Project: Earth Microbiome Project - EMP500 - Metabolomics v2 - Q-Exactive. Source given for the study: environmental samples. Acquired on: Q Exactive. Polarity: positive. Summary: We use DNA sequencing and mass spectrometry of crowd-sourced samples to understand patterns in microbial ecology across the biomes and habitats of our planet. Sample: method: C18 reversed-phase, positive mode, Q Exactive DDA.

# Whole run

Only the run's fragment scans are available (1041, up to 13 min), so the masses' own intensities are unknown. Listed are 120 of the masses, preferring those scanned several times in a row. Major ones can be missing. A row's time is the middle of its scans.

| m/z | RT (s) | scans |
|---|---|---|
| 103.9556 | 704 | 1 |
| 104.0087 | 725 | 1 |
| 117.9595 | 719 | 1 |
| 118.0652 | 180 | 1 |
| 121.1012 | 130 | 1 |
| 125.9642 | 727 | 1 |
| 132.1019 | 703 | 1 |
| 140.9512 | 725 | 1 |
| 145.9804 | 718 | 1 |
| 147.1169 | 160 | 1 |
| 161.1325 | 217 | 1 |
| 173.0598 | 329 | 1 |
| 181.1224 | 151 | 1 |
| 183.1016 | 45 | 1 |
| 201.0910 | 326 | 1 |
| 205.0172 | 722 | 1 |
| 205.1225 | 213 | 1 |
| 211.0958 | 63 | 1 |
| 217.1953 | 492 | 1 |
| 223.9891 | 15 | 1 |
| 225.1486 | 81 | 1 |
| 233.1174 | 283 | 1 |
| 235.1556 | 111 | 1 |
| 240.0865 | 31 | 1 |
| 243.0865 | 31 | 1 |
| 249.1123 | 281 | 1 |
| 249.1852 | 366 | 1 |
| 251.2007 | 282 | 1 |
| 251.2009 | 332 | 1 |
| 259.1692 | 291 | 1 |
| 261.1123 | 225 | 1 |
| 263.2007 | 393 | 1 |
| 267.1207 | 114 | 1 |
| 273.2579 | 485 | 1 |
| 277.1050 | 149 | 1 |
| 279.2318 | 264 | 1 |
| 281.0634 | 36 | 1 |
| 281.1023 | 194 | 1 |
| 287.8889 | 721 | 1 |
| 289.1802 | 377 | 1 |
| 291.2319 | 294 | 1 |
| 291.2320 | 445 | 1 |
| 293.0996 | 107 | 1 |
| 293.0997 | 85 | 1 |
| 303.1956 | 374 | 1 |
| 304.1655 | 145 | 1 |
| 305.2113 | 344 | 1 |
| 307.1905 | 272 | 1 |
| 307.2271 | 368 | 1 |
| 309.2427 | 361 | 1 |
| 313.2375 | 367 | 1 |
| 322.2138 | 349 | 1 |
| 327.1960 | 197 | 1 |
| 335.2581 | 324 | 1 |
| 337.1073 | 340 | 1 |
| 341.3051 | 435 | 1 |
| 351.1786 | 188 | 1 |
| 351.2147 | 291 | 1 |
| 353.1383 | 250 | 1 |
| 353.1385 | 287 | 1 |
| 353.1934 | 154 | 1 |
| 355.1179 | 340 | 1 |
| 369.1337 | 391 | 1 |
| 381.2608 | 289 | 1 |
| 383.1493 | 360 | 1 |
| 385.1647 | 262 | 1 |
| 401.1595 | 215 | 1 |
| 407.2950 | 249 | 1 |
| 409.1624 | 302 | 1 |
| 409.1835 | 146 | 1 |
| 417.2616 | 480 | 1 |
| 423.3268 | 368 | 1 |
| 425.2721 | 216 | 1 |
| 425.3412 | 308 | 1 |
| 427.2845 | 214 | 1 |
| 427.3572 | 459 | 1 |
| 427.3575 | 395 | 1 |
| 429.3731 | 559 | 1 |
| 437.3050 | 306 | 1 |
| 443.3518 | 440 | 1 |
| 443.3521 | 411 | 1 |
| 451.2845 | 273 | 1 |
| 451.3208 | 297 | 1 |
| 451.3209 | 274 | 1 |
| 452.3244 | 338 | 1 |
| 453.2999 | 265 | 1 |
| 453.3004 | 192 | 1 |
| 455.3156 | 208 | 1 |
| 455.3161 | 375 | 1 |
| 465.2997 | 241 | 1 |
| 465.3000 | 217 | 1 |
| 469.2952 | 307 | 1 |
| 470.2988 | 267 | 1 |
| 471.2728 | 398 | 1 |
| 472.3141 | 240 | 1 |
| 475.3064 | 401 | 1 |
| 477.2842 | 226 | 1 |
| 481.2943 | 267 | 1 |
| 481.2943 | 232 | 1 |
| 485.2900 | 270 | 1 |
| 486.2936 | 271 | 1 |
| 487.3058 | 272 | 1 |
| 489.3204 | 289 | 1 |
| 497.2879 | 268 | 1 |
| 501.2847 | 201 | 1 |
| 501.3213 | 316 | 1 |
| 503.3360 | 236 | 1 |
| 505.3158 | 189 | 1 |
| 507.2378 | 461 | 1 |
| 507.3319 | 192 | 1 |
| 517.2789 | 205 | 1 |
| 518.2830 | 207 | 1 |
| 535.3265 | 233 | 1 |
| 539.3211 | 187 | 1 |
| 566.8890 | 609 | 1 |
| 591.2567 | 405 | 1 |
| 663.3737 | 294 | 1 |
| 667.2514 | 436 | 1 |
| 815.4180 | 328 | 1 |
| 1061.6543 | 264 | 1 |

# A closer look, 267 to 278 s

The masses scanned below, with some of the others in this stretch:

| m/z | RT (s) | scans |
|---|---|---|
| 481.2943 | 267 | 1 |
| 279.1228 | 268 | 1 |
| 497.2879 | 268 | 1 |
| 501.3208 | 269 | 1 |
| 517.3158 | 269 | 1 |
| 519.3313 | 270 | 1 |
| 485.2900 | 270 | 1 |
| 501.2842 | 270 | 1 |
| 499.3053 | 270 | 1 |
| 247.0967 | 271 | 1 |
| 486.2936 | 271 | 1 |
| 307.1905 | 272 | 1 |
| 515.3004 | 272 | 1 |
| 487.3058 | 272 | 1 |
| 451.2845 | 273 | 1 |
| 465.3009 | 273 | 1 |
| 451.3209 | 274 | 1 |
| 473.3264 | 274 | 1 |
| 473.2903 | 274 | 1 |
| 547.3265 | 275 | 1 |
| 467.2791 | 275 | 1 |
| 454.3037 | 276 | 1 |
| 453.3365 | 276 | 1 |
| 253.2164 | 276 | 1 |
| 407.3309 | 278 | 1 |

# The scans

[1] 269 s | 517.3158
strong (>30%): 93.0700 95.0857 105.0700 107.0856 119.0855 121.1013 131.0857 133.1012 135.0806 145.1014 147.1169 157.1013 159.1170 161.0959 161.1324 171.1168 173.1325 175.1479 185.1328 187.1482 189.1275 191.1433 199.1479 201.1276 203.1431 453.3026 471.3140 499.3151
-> Fragments with one fitting formula: 135.0806 C9H11O+, 119.0855 C9H11+, 107.0856 C8H11+, 105.0700 C8H9+, 95.0857 C7H11+, 93.0700 C7H9+.

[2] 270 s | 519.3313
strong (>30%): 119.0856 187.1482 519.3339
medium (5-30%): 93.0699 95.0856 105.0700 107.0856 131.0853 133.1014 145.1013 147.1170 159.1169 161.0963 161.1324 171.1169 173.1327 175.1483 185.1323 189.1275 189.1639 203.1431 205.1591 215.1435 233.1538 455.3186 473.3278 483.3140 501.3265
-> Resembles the [M+H-H2O]+ spectrum of Arjungenin (CC1(C)CCC2(C(=O)O)CCC3(C)C(=CCC4C5(C)CC(O)C(O)C(C)(CO)C5CCC43C)C2C1O, m/z 487.3418); the precursor differs by +O2. (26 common, 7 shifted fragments) Ion formula C30H47O7+. The link is tentative.
Fragment ions:
93.0699 C7H9+
95.0856 C7H11+
105.0700 C8H9+
119.0856 C9H11+
175.1483 C13H19+
185.1323 C14H17+
187.1482 C14H19+
189.1275 C13H17O+
189.1639 C14H21+
205.1591 C14H21O+
233.1538 C15H21O2+
473.3278 C29H45O5+ loss of CH2O2
519.3339 precursor

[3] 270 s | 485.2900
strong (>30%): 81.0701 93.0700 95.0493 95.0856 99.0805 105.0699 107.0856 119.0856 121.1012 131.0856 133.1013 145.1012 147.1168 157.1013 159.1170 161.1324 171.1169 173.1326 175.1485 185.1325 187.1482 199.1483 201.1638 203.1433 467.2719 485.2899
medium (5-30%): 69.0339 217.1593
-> Composition C29H41O6+; not identified further. Confidence 0.96.
Fragment ions:
69.0339 C4H5O+
81.0701 C6H9+
93.0700 C7H9+
95.0493 C6H7O+
95.0856 C7H11+
99.0805 C6H11O+
105.0699 C8H9+
107.0856 C8H11+
119.0856 C9H11+
175.1485 C13H19+
185.1325 C14H17+
187.1482 C14H19+
199.1483 C15H19+
201.1638 C15H21+
203.1433 C14H19O+
217.1593 C15H21O+
485.2899 precursor

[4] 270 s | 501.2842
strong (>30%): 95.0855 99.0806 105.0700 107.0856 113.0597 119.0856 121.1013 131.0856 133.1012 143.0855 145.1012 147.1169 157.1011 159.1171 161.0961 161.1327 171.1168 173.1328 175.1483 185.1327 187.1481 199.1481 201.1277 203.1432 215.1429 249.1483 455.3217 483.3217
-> Fragments with one fitting formula: 143.0855 C11H11+, 119.0856 C9H11+, 113.0597 C6H9O2+, 107.0856 C8H11+, 105.0700 C8H9+, 99.0806 C6H11O+, 95.0855 C7H11+. Candidate ion formulas, none certain: C29H41O7+ 0.41. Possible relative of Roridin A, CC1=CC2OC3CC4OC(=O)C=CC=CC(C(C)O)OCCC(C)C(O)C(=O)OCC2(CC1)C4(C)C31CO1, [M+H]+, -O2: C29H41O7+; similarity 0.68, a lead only.

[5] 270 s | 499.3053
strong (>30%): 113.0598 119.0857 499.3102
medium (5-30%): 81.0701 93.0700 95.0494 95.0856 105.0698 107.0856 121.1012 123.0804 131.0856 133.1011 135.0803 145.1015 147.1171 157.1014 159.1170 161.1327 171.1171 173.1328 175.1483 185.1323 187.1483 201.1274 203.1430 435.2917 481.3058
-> Candidate ion formulas, none certain: C30H43O6+ 0.78. Under C30H43O6+: fragment formulas: 203.1430 C14H19O+, 201.1274 C14H17O+, 187.1483 C14H19+, 185.1323 C14H17+, 175.1483 C13H19+, 135.0803 C9H11O+, 123.0804 C8H11O+, 119.0857 C9H11+, 113.0598 C6H9O2+, 107.0856 C8H11+, 105.0698 C8H9+, 95.0856 C7H11+, 95.0494 C6H7O+, 93.0700 C7H9+, 81.0701 C6H9+.

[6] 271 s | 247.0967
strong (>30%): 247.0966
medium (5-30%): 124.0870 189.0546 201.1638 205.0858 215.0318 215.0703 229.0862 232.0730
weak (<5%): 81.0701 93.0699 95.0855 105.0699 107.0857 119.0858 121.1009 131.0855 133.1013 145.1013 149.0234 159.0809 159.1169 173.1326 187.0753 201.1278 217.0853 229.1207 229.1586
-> Composition C14H15O4+; not identified further. Confidence 1.00.
Fragment ions:
81.0701 C6H9+ loss of C8H6O4
93.0699 C7H9+ loss of C7H6O4
95.0855 C7H11+ loss of C7H4O4
105.0699 C8H9+ loss of C6H6O4
107.0857 C8H11+ loss of C6H4O4
119.0858 C9H11+ loss of C5H4O4
149.0234 C8H5O3+ loss of C6H10O
159.0809 C11H11O+ loss of C3H4O3
187.0753 C12H11O2+ loss of C2H4O2
189.0546 C11H9O3+ loss of C3H6O
205.0858 C12H13O3+ loss of C2H2O
215.0703 C13H11O3+ loss of CH4O
217.0853 C13H13O3+ loss of CH2O
229.0862 C14H13O3+ loss of H2O
232.0730 C13H12O4+•
247.0966 precursor

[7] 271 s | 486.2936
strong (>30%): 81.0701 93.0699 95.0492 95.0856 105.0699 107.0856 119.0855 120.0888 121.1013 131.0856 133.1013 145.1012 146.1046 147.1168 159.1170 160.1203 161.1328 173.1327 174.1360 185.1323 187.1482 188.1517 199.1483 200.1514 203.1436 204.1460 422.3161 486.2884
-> Composition C29H41O6+; not identified further. The selected precursor is its M+1 isotope peak. Confidence 0.93.

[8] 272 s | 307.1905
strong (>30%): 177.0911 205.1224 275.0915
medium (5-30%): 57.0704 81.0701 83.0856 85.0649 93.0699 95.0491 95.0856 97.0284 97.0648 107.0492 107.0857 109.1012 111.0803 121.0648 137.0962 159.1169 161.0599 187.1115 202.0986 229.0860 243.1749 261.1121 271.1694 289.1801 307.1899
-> Composition C18H27O4+; not identified further. Confidence 0.99.
Fragment ions:
57.0704 C4H9+
81.0701 C6H9+
83.0856 C6H11+
85.0649 C5H9O+
93.0699 C7H9+
95.0491 C6H7O+
95.0856 C7H11+
97.0284 C5H5O2+
97.0648 C6H9O+
107.0492 C7H7O+
107.0857 C8H11+
109.1012 C8H13+ loss of C10H14O4
111.0803 C7H11O+ loss of C11H16O3
121.0648 C8H9O+ loss of C10H18O3
137.0962 C9H13O+ loss of C9H14O3
161.0599 C10H9O2+ loss of C8H18O2
177.0911 C11H13O2+ loss of C7H14O2
187.1115 C13H15O+ loss of C5H12O3
205.1224 C13H17O2+ loss of C5H10O2
243.1749 C17H23O+ loss of CH2O2 + H2O
271.1694 C18H23O2+ loss of 2 H2O
289.1801 C18H25O3+ loss of H2O
307.1899 precursor

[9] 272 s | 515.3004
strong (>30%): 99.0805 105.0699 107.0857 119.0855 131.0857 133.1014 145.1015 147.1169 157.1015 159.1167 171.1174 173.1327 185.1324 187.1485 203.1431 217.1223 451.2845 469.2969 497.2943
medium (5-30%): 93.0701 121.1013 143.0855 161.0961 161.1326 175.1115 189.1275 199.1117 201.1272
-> Composition C30H43O7+; not identified further. Confidence 0.99.
Fragment ions:
93.0701 C7H9+
99.0805 C6H11O+
105.0699 C8H9+
107.0857 C8H11+
119.0855 C9H11+
143.0855 C11H11+
161.0961 C11H13O+
175.1115 C12H15O+
185.1324 C14H17+
187.1485 C14H19+
189.1275 C13H17O+
199.1117 C14H15O+
201.1272 C14H17O+
203.1431 C14H19O+
217.1223 C14H17O2+
451.2845 C29H39O4+ loss of CH2O2 + H2O

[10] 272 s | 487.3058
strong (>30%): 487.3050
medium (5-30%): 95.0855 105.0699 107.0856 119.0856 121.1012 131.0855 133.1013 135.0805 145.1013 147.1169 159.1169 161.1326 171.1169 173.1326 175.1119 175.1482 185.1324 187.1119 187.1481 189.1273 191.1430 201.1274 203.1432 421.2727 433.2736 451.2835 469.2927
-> Composition C29H43O6+; not identified further. Confidence 0.99.
Fragment ions:
95.0855 C7H11+
105.0699 C8H9+
107.0856 C8H11+
119.0856 C9H11+
135.0805 C9H11O+
175.1119 C12H15O+
175.1482 C13H19+
185.1324 C14H17+
187.1119 C13H15O+
187.1481 C14H19+
189.1273 C13H17O+
191.1430 C13H19O+
201.1274 C14H17O+
203.1432 C14H19O+
421.2727 C28H37O3+
433.2736 C29H37O3+ loss of 3 H2O
451.2835 C29H39O4+ loss of 2 H2O
487.3050 precursor

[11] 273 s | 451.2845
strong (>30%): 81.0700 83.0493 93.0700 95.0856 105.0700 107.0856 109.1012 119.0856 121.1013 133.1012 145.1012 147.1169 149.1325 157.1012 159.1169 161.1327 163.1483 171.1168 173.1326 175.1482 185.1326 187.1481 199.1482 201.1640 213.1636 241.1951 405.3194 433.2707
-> Fragments with one fitting formula: 163.1483 C12H19+, 149.1325 C11H17+, 119.0856 C9H11+, 109.1012 C8H13+, 107.0856 C8H11+, 105.0700 C8H9+, 95.0856 C7H11+, 93.0700 C7H9+, 83.0493 C5H7O+, 81.0700 C6H9+.

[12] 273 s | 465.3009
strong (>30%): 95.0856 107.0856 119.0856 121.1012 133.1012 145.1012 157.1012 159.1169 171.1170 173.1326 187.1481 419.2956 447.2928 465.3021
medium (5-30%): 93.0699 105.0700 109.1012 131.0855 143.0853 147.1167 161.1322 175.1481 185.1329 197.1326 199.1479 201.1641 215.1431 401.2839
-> Composition C30H41O4+; not identified further. Confidence 0.98.
Fragment ions:
93.0699 C7H9+
95.0856 C7H11+
105.0700 C8H9+
107.0856 C8H11+
109.1012 C8H13+
119.0856 C9H11+
143.0853 C11H11+
175.1481 C13H19+
185.1329 C14H17+
187.1481 C14H19+
197.1326 C15H17+
199.1479 C15H19+
201.1641 C15H21+
215.1431 C15H19O+
401.2839 C29H37O+ loss of CH2O2 + H2O
419.2956 C29H39O2+ loss of CH2O2
465.3021 precursor

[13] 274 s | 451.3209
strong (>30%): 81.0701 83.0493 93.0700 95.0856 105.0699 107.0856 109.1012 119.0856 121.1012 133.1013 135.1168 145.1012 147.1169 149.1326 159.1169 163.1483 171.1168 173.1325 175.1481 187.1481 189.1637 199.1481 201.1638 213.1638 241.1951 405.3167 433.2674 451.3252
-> Level 3: C30H42O3 | [M+H]+ | Dysolenticin B or isomer | CC(C)=CC1C=C(C2CCC3(C)C4=CCC5C(C)(C)C(=O)CCC5(C)C4CCC23C)C(=O)O1.
Fragment ions:
107.0856 C8H11+
119.0856 C9H11+
149.1326 C11H17+
163.1483 C12H19+
175.1481 C13H19+
187.1481 C14H19+
189.1637 C14H21+
199.1481 C15H19+
201.1638 C15H21+
213.1638 C16H21+
241.1951 C18H25+
405.3167 C29H41O+ loss of CH2O2
451.3252 precursor

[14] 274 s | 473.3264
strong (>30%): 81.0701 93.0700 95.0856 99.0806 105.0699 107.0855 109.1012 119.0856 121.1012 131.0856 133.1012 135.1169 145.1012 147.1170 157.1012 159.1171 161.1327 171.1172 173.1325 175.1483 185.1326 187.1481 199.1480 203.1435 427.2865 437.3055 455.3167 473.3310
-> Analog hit: 11-Anhydro-16-oxoalisol A | CC(CC(O)C(O)C(C)(C)O)C1=C2C=CC3C4(C)CCC(=O)C(C)(C)C4CCC3(C)C2(C)CC1=O | [M+H]+ | delta -14.0157 | -CH2. 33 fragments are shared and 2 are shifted. That gives C29H44O5 ([M+H]+). The link is tentative.
Fragment ions:
81.0701 C6H9+
93.0700 C7H9+
95.0856 C7H11+
105.0699 C8H9+
107.0855 C8H11+
109.1012 C8H13+
119.0856 C9H11+
185.1326 C14H17+
187.1481 C14H19+
199.1480 C15H19+
203.1435 C14H19O+
473.3310 precursor

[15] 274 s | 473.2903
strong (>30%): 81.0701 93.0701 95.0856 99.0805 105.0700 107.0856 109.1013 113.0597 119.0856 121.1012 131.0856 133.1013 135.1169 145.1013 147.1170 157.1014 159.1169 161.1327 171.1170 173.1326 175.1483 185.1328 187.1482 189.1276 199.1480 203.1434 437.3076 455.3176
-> Formula only (level 4): ion C28H41O6+; adduct uncertain.
Fragment ions:
81.0701 C6H9+
93.0701 C7H9+
95.0856 C7H11+
99.0805 C6H11O+
105.0700 C8H9+
107.0856 C8H11+
109.1013 C8H13+
113.0597 C6H9O2+
119.0856 C9H11+
175.1483 C13H19+
185.1328 C14H17+
187.1482 C14H19+
189.1276 C13H17O+
199.1480 C15H19+
203.1434 C14H19O+

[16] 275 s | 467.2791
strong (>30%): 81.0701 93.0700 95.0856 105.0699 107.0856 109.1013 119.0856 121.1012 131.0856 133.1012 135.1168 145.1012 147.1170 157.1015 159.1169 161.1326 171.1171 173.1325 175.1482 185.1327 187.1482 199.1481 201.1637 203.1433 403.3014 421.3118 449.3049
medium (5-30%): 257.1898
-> Composition C29H39O5+; not identified further. Confidence 0.94.
Fragment ions:
81.0701 C6H9+
93.0700 C7H9+
95.0856 C7H11+
105.0699 C8H9+
107.0856 C8H11+
109.1013 C8H13+
119.0856 C9H11+
175.1482 C13H19+
185.1327 C14H17+
187.1482 C14H19+
199.1481 C15H19+
201.1637 C15H21+
203.1433 C14H19O+
257.1898 C18H25O+

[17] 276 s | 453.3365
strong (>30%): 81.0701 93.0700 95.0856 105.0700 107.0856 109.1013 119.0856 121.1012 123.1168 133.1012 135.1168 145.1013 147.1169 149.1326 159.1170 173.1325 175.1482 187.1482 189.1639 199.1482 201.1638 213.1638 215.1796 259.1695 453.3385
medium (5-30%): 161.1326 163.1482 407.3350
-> Composition C30H45O3+; not identified further. Confidence 1.00. Likely class: Prenol lipids.
Fragment ions:
81.0701 C6H9+
93.0700 C7H9+
95.0856 C7H11+
105.0700 C8H9+
107.0856 C8H11+
109.1013 C8H13+
119.0856 C9H11+
123.1168 C9H15+
149.1326 C11H17+
163.1482 C12H19+
175.1482 C13H19+
187.1482 C14H19+
189.1639 C14H21+
199.1482 C15H19+
201.1638 C15H21+
213.1638 C16H21+
215.1796 C16H23+
259.1695 C17H23O2+ loss of C13H22O
453.3385 precursor

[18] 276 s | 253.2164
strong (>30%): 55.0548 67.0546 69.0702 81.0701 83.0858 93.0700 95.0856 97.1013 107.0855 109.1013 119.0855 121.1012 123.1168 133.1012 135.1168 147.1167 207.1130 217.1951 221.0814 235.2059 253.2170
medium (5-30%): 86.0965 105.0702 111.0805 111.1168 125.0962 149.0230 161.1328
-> Neutral losses: H2O to 235.2059, 2 H2O to 217.1951. Fragments with one fitting formula: 125.0962 C8H13O+, 123.1168 C9H15+, 111.1168 C8H15+, 111.0805 C7H11O+, 109.1013 C8H13+, 107.0855 C8H11+, 97.1013 C7H13+, 95.0856 C7H11+, 93.0700 C7H9+, 83.0858 C6H11+, 81.0701 C6H9+, 69.0702 C5H9+, 67.0546 C5H7+.

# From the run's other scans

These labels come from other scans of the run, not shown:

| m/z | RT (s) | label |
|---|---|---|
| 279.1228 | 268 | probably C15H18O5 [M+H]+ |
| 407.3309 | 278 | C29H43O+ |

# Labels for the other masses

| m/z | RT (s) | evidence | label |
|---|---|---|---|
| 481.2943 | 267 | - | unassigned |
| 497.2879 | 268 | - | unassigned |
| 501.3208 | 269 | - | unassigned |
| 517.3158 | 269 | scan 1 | unassigned |
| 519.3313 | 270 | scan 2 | C30H47O7+ |
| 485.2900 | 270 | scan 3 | C29H41O6+ |
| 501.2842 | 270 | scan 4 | unassigned |
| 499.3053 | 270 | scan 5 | unassigned |
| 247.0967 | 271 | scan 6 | C14H15O4+ |
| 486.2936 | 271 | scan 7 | perhaps an isotope peak of C29H41O6+ |
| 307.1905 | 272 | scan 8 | C18H27O4+ |
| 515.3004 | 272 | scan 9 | C30H43O7+ |
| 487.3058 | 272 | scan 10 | C29H43O6+ |
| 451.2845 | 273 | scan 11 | unassigned |
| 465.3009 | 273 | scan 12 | C30H41O4+ |
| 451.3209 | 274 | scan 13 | tentatively Dysolenticin B or an isomer, C30H42O3 [M+H]+ |
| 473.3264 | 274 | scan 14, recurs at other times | probably C29H44O5 [M+H]+ (perhaps background, or a peak's tail) |
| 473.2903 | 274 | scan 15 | C28H41O6+ |
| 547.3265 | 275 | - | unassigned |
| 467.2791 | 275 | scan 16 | C29H39O5+ |
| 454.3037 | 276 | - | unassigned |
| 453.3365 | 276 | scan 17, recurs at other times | C30H45O3+ (perhaps background, or a peak's tail) |
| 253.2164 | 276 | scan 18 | unassigned |